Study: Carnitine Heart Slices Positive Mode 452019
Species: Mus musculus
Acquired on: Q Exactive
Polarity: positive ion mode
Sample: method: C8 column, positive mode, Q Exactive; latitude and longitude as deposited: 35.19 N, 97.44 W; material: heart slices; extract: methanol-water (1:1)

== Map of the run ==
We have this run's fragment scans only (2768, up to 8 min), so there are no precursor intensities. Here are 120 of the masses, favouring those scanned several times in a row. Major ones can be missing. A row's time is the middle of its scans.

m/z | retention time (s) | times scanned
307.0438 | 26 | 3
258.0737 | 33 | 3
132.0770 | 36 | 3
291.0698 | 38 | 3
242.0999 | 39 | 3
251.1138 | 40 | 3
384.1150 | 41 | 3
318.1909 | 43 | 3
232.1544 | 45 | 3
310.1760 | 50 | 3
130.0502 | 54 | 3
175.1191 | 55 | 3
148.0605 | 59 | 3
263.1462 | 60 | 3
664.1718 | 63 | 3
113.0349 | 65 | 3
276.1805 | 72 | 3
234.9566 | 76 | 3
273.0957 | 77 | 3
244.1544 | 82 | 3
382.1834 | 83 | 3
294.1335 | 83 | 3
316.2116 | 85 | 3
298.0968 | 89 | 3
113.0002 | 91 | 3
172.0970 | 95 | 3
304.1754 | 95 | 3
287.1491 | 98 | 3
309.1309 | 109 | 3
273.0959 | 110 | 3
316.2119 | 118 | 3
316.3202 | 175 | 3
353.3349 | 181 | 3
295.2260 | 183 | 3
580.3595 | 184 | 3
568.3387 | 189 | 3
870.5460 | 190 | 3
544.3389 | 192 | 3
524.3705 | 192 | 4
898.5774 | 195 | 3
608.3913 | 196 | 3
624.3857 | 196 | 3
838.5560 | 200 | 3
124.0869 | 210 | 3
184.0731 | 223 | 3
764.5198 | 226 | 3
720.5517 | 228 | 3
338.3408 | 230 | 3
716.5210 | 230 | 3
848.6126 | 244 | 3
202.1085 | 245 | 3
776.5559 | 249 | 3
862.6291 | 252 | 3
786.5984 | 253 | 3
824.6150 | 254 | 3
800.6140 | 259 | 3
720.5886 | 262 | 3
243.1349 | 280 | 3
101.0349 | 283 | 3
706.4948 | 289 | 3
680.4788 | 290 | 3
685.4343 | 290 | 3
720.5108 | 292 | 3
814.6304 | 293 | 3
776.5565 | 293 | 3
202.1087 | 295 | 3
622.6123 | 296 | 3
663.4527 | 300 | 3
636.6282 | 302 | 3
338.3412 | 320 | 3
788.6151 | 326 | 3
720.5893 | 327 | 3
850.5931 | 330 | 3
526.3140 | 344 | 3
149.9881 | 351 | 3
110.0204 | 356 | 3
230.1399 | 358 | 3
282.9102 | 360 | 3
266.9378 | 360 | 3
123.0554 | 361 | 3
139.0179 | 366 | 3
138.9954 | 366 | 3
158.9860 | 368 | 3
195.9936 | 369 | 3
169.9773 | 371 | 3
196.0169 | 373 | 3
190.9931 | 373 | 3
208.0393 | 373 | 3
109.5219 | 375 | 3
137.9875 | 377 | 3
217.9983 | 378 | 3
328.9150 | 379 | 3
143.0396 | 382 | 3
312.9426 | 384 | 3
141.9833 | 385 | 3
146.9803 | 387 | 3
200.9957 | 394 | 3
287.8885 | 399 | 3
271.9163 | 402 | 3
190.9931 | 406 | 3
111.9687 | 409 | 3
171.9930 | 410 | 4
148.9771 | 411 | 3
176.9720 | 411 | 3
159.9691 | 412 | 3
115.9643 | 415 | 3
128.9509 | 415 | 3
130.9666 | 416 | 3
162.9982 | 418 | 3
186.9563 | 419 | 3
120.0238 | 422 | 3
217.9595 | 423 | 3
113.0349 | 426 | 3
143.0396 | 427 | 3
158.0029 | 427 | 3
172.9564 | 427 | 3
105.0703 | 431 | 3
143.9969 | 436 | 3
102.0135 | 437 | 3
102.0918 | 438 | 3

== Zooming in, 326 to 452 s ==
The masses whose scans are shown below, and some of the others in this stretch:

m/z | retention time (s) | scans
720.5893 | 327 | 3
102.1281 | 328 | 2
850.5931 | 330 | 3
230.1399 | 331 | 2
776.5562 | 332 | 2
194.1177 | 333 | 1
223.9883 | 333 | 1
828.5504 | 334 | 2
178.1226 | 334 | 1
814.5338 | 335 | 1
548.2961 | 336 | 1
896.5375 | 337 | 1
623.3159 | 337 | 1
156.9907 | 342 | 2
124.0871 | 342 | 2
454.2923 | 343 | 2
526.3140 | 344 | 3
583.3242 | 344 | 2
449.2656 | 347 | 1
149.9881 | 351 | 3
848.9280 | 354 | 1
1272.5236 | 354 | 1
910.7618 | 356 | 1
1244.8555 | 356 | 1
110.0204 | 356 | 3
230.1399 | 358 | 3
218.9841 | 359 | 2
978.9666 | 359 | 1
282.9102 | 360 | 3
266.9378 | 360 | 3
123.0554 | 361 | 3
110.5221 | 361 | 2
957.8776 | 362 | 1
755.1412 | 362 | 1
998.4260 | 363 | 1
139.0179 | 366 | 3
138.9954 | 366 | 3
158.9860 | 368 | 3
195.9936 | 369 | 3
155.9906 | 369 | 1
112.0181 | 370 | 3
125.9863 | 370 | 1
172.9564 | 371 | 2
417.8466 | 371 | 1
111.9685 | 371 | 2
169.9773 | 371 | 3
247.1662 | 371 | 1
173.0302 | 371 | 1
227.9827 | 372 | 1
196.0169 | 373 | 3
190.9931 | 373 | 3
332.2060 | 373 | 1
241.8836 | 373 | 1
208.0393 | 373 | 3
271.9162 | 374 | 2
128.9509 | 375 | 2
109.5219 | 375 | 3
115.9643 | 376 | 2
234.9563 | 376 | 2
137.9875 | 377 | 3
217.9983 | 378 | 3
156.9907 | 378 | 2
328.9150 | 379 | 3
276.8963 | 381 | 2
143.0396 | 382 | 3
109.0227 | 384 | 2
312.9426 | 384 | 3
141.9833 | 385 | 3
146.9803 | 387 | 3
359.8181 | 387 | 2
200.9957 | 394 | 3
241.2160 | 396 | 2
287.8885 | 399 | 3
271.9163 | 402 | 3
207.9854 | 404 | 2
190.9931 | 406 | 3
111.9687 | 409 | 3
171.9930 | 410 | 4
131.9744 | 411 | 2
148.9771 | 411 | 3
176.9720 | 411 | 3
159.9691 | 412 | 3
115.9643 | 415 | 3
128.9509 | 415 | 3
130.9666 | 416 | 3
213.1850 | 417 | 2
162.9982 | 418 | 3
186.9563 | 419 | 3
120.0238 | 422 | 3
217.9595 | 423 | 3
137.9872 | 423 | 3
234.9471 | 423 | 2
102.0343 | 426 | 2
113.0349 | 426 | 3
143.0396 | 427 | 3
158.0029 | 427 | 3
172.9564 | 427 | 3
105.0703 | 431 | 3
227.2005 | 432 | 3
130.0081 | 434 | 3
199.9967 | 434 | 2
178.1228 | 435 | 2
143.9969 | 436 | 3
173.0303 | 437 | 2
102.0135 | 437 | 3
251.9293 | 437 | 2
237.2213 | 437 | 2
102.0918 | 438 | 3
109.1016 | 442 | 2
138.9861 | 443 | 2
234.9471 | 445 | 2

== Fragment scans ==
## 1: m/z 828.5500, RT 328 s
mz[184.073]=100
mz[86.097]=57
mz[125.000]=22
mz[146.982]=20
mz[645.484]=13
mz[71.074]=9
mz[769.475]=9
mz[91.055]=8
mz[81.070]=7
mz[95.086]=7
Best ion formula, uncertain: C46H80NNaO8P+. (p = 0.85). Class: Glycerophospholipids.
Annotated peaks: m/z 81.070 C6H9+; m/z 86.097 C5H12N+; m/z 91.055 C7H7+; m/z 95.086 C7H11+; m/z 146.982 C2H5NaO4P+

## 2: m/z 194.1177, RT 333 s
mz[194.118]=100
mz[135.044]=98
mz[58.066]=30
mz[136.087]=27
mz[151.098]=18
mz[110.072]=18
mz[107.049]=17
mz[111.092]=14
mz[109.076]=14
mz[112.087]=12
Ion C11H16NO2+, likely [M+H]+ of C11H15NO2; structure open.

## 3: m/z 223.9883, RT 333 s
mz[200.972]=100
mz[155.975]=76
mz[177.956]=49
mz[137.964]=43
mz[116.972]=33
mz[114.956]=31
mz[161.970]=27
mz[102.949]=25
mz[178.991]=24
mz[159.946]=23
Likely inorganic or metal-containing ion. (p = 0.65)

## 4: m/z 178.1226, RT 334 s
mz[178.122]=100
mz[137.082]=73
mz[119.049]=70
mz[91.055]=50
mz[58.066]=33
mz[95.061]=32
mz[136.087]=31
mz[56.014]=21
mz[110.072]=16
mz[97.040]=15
Ion formula C11H16NO+; adduct and structure open.

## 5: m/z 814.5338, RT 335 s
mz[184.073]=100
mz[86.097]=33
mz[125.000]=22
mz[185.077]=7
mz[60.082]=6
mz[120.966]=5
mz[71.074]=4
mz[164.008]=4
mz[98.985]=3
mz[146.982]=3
Fragments with one fitting formula: 86.097 C5H12N+, 60.082 C3H10N+. No confident formula. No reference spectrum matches.

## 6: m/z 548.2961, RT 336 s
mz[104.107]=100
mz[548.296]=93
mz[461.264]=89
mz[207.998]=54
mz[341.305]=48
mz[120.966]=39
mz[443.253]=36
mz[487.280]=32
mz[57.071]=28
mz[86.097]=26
Tentatively the lipid LPS 18:0 (C24H48NO9P, [M+Na]+). (p = 0.66).
Annotated peaks: m/z 57.071 C4H9+; m/z 86.097 C5H12N+; m/z 104.107 C5H14NO+; m/z 207.998 C3H8NNaO6P+; m/z 341.305 C21H41O3+; m/z 461.264 C21H43NaO7P+ (C3H5NO2 lost); m/z 487.280 C23H45NaO7P+ (CH3NO2 lost); m/z 548.296 C24H48NNaO9P+ (precursor)

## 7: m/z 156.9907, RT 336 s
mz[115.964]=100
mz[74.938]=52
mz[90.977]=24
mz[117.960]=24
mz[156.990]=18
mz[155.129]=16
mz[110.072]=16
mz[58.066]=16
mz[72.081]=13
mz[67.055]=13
Likely inorganic or metal-containing ion. This scan alone may not settle the call. (p = 0.78)

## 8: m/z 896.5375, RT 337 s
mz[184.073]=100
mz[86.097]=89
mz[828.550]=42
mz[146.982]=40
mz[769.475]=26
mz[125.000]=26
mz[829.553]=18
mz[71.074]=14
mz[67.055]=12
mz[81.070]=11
Fragments with one fitting formula: 86.097 C5H12N+, 81.070 C6H9+, 67.055 C5H7+. No confident formula. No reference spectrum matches.

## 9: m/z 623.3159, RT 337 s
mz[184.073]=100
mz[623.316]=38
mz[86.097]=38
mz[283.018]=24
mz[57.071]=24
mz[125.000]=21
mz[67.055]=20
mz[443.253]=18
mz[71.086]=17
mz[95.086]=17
Neutral losses: C6H12O6 to 443.253. Fragments with one fitting formula: 95.086 C7H11+, 86.097 C5H12N+, 71.086 C5H11+, 67.055 C5H7+, 57.071 C4H9+. Tentative formulas, best first: C31H47N2O11+, score 0.12. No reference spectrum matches.

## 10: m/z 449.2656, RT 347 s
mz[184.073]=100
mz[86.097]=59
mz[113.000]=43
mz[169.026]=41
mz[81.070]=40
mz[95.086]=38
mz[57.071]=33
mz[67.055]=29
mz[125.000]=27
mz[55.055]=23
Fragments with one fitting formula: 95.086 C7H11+, 86.097 C5H12N+, 81.070 C6H9+, 67.055 C5H7+, 57.071 C4H9+, 55.055 C4H7+. No confident formula. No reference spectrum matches.

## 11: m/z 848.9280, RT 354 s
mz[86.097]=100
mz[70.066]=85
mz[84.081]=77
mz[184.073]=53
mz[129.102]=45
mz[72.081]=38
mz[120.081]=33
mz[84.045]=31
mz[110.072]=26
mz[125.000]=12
Fragments with one fitting formula: 120.081 C8H10N+, 110.072 C5H8N3+, 86.097 C5H12N+, 84.081 C5H10N+, 84.045 C4H6NO+, 72.081 C4H10N+, 70.066 C4H8N+. Possible markers: 120.081 (phenylalanine immonium), 110.072 (histidine immonium), 84.081 (lysine or pipecolate immonium). No confident formula. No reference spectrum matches.

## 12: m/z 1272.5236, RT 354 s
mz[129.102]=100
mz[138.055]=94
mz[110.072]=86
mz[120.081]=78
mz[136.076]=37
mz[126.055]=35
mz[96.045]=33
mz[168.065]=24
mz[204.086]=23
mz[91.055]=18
Fragments with one fitting formula: 120.081 C8H10N+, 96.045 C5H6NO+, 91.055 C7H7+. Possible markers: 120.081 (phenylalanine immonium), 91.055 (benzyl or tropylium). No confident formula. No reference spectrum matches.

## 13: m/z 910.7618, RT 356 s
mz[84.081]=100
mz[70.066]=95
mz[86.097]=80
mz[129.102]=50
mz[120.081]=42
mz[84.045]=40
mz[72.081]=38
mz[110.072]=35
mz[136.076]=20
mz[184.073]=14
Fragments with one fitting formula: 120.081 C8H10N+, 110.072 C5H8N3+, 86.097 C5H12N+, 84.081 C5H10N+, 84.045 C4H6NO+, 72.081 C4H10N+, 70.066 C4H8N+. Possible markers: 120.081 (phenylalanine immonium), 110.072 (histidine immonium), 84.081 (lysine or pipecolate immonium). No confident formula. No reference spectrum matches.

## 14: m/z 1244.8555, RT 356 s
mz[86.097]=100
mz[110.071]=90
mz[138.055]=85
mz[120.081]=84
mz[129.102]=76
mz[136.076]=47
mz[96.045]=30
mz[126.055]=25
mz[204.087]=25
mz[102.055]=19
Best ion formula, uncertain: C64H114N11O13+. (p = 0.59).
Annotated peaks: m/z 86.097 C5H12N+; m/z 96.045 C5H6NO+; m/z 102.055 C4H8NO2+; m/z 110.071 C5H8N3+; m/z 120.081 C8H10N+; m/z 126.055 C6H8NO2+; m/z 129.102 C6H13N2O+; m/z 136.076 C8H10NO+; m/z 138.055 C7H8NO2+; m/z 204.087 C8H14NO5+
Candidates for C64H113N11O13 [M+H]+, with the chance of each: CC=CCC(C)C(OC(C)=O)C1C(=O)NC(CC)C(=O)N(C)CC(=O)N(C)C(CC(C)C)C(=O)NC(C(C)C)C(=O)N(C)C(CC(C)C)C(=O)NC(C)C(=O)NC(C)C(=O)N(C)C(CC(C)C)C(=O)N(C)C(CC(C)C)C(=O)N(C)C(C(C)C)C(=O)N1C (23%); not listed (77%)

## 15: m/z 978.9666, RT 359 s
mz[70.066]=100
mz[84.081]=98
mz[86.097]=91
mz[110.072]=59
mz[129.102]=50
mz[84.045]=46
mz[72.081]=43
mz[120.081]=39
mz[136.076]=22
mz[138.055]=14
Fragments with one fitting formula: 120.081 C8H10N+, 110.072 C5H8N3+, 86.097 C5H12N+, 84.081 C5H10N+, 84.045 C4H6NO+, 72.081 C4H10N+, 70.066 C4H8N+. Possible markers: 120.081 (phenylalanine immonium), 110.072 (histidine immonium), 84.081 (lysine or pipecolate immonium). No confident formula. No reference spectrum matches.

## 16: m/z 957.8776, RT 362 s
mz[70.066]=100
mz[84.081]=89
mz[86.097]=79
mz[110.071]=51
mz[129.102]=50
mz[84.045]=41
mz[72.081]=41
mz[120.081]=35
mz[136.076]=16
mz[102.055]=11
Fragments with one fitting formula: 120.081 C8H10N+, 110.071 C5H8N3+, 102.055 C4H8NO2+, 86.097 C5H12N+, 84.081 C5H10N+, 84.045 C4H6NO+, 72.081 C4H10N+, 70.066 C4H8N+. Possible markers: 120.081 (phenylalanine immonium), 110.071 (histidine immonium), 84.081 (lysine or pipecolate immonium). No confident formula. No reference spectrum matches.

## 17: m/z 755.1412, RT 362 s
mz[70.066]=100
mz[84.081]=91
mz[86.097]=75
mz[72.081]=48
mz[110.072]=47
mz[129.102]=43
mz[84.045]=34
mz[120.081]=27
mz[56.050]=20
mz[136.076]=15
Fragments with one fitting formula: 120.081 C8H10N+, 110.072 C5H8N3+, 86.097 C5H12N+, 84.081 C5H10N+, 84.045 C4H6NO+, 72.081 C4H10N+, 70.066 C4H8N+, 56.050 C3H6N+. Possible markers: 120.081 (phenylalanine immonium), 110.072 (histidine immonium), 84.081 (lysine or pipecolate immonium). No confident formula. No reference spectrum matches.

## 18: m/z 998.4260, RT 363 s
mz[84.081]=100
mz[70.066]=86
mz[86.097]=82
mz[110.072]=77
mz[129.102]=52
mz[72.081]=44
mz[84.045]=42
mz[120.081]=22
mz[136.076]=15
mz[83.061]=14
Fragments with one fitting formula: 120.081 C8H10N+, 110.072 C5H8N3+, 86.097 C5H12N+, 84.081 C5H10N+, 84.045 C4H6NO+, 83.061 C4H7N2+, 72.081 C4H10N+, 70.066 C4H8N+. Possible markers: 120.081 (phenylalanine immonium), 110.072 (histidine immonium), 86.097 (leucine or isoleucine immonium). No confident formula. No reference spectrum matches.

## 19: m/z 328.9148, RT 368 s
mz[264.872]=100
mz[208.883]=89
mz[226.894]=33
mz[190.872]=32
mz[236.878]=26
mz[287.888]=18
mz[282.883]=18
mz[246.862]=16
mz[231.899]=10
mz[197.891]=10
Likely inorganic or metal-containing ion. (p = 0.80)

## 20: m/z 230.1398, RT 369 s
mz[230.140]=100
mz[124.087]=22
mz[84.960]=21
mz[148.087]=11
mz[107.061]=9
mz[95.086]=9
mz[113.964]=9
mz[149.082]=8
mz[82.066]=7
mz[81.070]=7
Best ion formula, uncertain: C12H16N5+. (p = 0.79).
Annotated peaks: m/z 81.070 C6H9+; m/z 82.066 C5H8N+; m/z 95.086 C7H11+; m/z 107.061 C6H7N2+; m/z 124.087 C6H10N3+; m/z 148.087 C8H10N3+ (C4H6N2 lost); m/z 149.082 C7H9N4+ (C5H7N lost); m/z 230.140 C12H16N5+ (precursor)

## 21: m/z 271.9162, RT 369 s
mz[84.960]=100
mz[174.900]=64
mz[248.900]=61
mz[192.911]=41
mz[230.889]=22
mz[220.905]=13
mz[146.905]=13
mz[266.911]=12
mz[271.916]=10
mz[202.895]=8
Likely inorganic or metal-containing ion. (p = 0.80)

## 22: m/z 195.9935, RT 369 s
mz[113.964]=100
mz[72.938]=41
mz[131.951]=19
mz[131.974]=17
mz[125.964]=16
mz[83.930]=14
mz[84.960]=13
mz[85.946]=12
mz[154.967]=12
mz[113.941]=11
Likely inorganic or metal-containing ion. (p = 0.80)

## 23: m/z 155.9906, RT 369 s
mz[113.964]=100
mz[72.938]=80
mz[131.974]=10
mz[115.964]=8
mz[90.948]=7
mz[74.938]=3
Likely inorganic or metal-containing ion. (p = 0.80)

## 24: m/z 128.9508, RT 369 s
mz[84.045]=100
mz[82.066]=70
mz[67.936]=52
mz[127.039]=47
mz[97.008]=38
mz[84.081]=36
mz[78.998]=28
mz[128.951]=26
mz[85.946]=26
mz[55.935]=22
Neutral losses: HNCO to 85.946. No confident formula. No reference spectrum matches.

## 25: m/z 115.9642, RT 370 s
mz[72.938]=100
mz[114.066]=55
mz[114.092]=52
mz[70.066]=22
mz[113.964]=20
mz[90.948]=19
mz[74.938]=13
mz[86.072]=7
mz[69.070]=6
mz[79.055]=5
No confident formula. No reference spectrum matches.

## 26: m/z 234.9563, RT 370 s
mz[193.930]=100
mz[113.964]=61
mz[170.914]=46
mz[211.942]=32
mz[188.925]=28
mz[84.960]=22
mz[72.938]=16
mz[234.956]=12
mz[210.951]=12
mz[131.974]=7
Likely inorganic or metal-containing ion. (p = 0.80)

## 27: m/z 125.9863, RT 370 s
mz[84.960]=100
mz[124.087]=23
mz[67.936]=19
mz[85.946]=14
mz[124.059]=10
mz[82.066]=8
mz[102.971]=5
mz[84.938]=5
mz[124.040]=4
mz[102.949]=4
No confident formula. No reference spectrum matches.

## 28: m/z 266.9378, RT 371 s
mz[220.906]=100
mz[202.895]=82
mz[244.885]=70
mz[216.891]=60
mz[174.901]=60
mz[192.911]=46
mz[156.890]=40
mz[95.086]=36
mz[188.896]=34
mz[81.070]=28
Likely inorganic or metal-containing ion. (p = 0.80)

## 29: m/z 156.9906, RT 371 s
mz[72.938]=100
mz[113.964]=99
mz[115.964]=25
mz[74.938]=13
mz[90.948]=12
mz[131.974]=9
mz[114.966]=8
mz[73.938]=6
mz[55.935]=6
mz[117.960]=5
Likely inorganic or metal-containing ion. (p = 0.80)

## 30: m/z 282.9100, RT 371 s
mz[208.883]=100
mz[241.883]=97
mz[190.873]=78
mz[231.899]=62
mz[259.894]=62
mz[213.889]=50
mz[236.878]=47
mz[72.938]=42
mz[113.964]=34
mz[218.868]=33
Likely inorganic or metal-containing ion. (p = 0.80)

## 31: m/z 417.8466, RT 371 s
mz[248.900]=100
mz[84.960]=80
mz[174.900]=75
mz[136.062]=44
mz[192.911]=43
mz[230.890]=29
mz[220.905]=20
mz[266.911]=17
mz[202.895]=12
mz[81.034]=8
Likely inorganic or metal-containing ion. (p = 0.80)

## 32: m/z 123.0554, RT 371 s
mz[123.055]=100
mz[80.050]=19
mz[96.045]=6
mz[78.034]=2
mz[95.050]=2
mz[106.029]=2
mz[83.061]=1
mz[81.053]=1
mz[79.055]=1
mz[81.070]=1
Tentatively Nicotinamide, NC(=O)c1cccnc1 or a related isomer (C6H6N2O, [M+H]+). (p = 0.65). Class: Pyridines and derivatives.
Annotated peaks: m/z 78.034 C5H4N+ (CH3NO lost); m/z 80.050 C5H6N+ (HNCO lost); m/z 96.045 C5H6NO+ (HCN lost); m/z 106.029 C6H4NO+ (NH3 lost); m/z 123.055 C6H7N2O+ (precursor)
Candidates for C6H6N2O [M+H]+, with the chance of each: Nicotinamide, NC(=O)c1cccnc1 (40%); not listed (60%)

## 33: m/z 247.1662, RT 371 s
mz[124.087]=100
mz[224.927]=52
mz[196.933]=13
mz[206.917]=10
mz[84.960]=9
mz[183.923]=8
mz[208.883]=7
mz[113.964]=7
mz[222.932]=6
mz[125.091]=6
Best ion formula, uncertain: C12H19N6+. (p = 0.72).
Annotated peaks: m/z 124.087 C6H10N3+

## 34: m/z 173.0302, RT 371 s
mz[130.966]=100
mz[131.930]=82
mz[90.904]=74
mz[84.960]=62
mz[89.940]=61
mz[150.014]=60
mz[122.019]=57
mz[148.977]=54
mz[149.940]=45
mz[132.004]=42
Likely inorganic or metal-containing ion. (p = 0.80)

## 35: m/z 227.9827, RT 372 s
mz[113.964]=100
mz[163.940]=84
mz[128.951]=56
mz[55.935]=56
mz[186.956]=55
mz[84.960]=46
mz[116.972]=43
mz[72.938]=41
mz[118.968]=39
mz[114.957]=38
Likely inorganic or metal-containing ion. (p = 0.80)

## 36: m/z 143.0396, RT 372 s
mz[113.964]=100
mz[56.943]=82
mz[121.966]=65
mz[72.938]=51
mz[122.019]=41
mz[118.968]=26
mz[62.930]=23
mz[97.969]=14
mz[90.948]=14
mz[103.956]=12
Likely inorganic or metal-containing ion. (p = 0.80)

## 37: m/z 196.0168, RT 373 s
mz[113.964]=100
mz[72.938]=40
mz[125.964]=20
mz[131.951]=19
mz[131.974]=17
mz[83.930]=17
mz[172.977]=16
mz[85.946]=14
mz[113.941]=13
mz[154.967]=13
Likely inorganic or metal-containing ion. (p = 0.80)

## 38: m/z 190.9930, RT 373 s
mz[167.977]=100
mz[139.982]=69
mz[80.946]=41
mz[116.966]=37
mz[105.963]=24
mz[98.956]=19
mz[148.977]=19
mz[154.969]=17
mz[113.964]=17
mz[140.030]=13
Likely inorganic or metal-containing ion. (p = 0.80)

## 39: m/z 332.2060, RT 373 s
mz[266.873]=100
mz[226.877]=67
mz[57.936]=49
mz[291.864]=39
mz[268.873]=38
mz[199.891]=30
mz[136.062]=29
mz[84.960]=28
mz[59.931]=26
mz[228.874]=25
Best ion formula, uncertain: C16H30NO6+. This spectrum alone may not be enough to confirm it. Some main peaks are unassigned, so the spectrum may be mixed.

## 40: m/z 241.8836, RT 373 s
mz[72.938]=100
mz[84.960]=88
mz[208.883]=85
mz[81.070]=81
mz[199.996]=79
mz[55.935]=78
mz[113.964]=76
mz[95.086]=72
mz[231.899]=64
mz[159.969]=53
Likely inorganic or metal-containing ion. This scan alone may not settle the call. (p = 0.78)

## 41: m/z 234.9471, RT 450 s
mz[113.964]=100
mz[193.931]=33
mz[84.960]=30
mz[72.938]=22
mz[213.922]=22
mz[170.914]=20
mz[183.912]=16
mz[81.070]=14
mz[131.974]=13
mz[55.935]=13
Likely inorganic or metal-containing ion. (p = 0.80)

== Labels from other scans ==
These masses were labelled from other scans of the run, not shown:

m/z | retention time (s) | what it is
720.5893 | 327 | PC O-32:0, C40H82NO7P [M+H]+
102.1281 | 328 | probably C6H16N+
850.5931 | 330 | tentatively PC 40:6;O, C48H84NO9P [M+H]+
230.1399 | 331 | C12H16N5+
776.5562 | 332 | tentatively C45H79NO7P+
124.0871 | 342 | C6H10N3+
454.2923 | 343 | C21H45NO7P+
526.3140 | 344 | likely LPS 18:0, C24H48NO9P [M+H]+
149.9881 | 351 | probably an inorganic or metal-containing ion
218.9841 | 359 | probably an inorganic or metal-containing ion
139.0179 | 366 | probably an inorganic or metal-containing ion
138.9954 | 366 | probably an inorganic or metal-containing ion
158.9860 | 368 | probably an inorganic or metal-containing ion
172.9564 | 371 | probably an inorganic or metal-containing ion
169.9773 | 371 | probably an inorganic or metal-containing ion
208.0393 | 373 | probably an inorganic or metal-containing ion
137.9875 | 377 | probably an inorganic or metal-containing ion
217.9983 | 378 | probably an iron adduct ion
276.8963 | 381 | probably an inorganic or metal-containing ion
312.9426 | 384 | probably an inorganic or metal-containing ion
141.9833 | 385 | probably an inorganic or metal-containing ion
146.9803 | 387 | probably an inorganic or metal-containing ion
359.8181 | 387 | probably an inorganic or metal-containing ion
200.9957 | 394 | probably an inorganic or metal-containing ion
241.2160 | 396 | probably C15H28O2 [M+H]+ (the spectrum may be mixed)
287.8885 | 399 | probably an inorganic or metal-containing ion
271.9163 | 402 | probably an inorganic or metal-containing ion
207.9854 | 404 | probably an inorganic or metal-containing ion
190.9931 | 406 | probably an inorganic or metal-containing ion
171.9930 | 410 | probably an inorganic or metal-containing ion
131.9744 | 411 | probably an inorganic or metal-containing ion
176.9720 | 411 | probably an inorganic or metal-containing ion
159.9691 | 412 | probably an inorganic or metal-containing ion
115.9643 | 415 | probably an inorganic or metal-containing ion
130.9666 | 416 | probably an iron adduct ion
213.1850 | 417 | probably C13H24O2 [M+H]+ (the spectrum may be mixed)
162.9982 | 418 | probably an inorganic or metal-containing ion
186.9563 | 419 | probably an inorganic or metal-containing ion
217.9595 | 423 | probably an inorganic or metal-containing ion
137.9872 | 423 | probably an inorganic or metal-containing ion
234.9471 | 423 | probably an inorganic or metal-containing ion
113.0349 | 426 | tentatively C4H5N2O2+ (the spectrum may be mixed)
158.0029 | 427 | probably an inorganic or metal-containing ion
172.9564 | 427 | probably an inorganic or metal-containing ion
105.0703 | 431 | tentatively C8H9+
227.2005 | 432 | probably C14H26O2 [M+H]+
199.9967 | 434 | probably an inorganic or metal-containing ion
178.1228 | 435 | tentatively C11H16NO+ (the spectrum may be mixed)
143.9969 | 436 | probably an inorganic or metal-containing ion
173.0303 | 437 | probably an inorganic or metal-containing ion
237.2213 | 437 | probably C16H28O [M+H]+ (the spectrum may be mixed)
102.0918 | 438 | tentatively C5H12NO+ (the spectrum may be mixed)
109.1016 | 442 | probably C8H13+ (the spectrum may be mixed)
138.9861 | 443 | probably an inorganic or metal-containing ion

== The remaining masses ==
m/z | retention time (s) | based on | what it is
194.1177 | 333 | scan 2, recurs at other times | probably C11H15NO2 [M+H]+ (perhaps background, or a peak's tail)
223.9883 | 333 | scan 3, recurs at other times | probably an inorganic or metal-containing ion (perhaps background, or a peak's tail)
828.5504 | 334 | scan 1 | tentatively C46H80NNaO8P+
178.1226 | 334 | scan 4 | probably C11H16NO+
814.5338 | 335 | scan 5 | not assigned
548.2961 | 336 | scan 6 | tentatively LPS 18:0, C24H48NO9P [M+Na]+
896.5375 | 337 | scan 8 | not assigned
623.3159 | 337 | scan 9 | not assigned
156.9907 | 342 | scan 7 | probably an inorganic or metal-containing ion
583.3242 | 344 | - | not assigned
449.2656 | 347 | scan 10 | not assigned
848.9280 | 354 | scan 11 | not assigned
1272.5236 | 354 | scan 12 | not assigned
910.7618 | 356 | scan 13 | not assigned
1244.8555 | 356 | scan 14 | tentatively C64H114N11O13+
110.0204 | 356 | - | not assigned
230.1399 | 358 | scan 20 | tentatively C12H16N5+
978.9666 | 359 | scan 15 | not assigned
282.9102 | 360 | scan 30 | probably an inorganic or metal-containing ion
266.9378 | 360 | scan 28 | probably an inorganic or metal-containing ion
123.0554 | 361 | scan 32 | tentatively Nicotinamide or an isomer, C6H6N2O [M+H]+
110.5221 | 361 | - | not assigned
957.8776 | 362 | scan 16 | not assigned
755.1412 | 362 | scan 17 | not assigned
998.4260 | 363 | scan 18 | not assigned
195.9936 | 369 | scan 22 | probably an inorganic or metal-containing ion
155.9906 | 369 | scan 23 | probably an inorganic or metal-containing ion
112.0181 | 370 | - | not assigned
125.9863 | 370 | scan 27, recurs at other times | not assigned (perhaps background, or a peak's tail)
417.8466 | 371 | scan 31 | probably an inorganic or metal-containing ion
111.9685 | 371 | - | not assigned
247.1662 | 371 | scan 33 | tentatively C12H19N6+
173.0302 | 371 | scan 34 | probably an inorganic or metal-containing ion
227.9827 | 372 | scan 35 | probably an inorganic or metal-containing ion
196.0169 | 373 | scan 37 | probably an inorganic or metal-containing ion
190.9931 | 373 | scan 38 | probably an inorganic or metal-containing ion
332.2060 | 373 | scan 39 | tentatively C16H30NO6+ (the spectrum may be mixed)
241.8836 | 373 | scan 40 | probably an inorganic or metal-containing ion
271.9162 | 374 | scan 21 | probably an inorganic or metal-containing ion
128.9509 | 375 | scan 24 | not assigned
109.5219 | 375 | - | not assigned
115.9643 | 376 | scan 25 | not assigned
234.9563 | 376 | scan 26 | probably an inorganic or metal-containing ion
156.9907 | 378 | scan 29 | probably an inorganic or metal-containing ion
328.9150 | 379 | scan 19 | probably an inorganic or metal-containing ion
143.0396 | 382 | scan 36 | probably an inorganic or metal-containing ion
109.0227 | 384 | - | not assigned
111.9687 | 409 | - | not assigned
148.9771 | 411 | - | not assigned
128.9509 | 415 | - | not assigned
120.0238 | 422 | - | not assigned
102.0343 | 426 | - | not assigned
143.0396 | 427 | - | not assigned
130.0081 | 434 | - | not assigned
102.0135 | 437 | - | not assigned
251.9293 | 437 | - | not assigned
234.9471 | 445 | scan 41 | probably an inorganic or metal-containing ion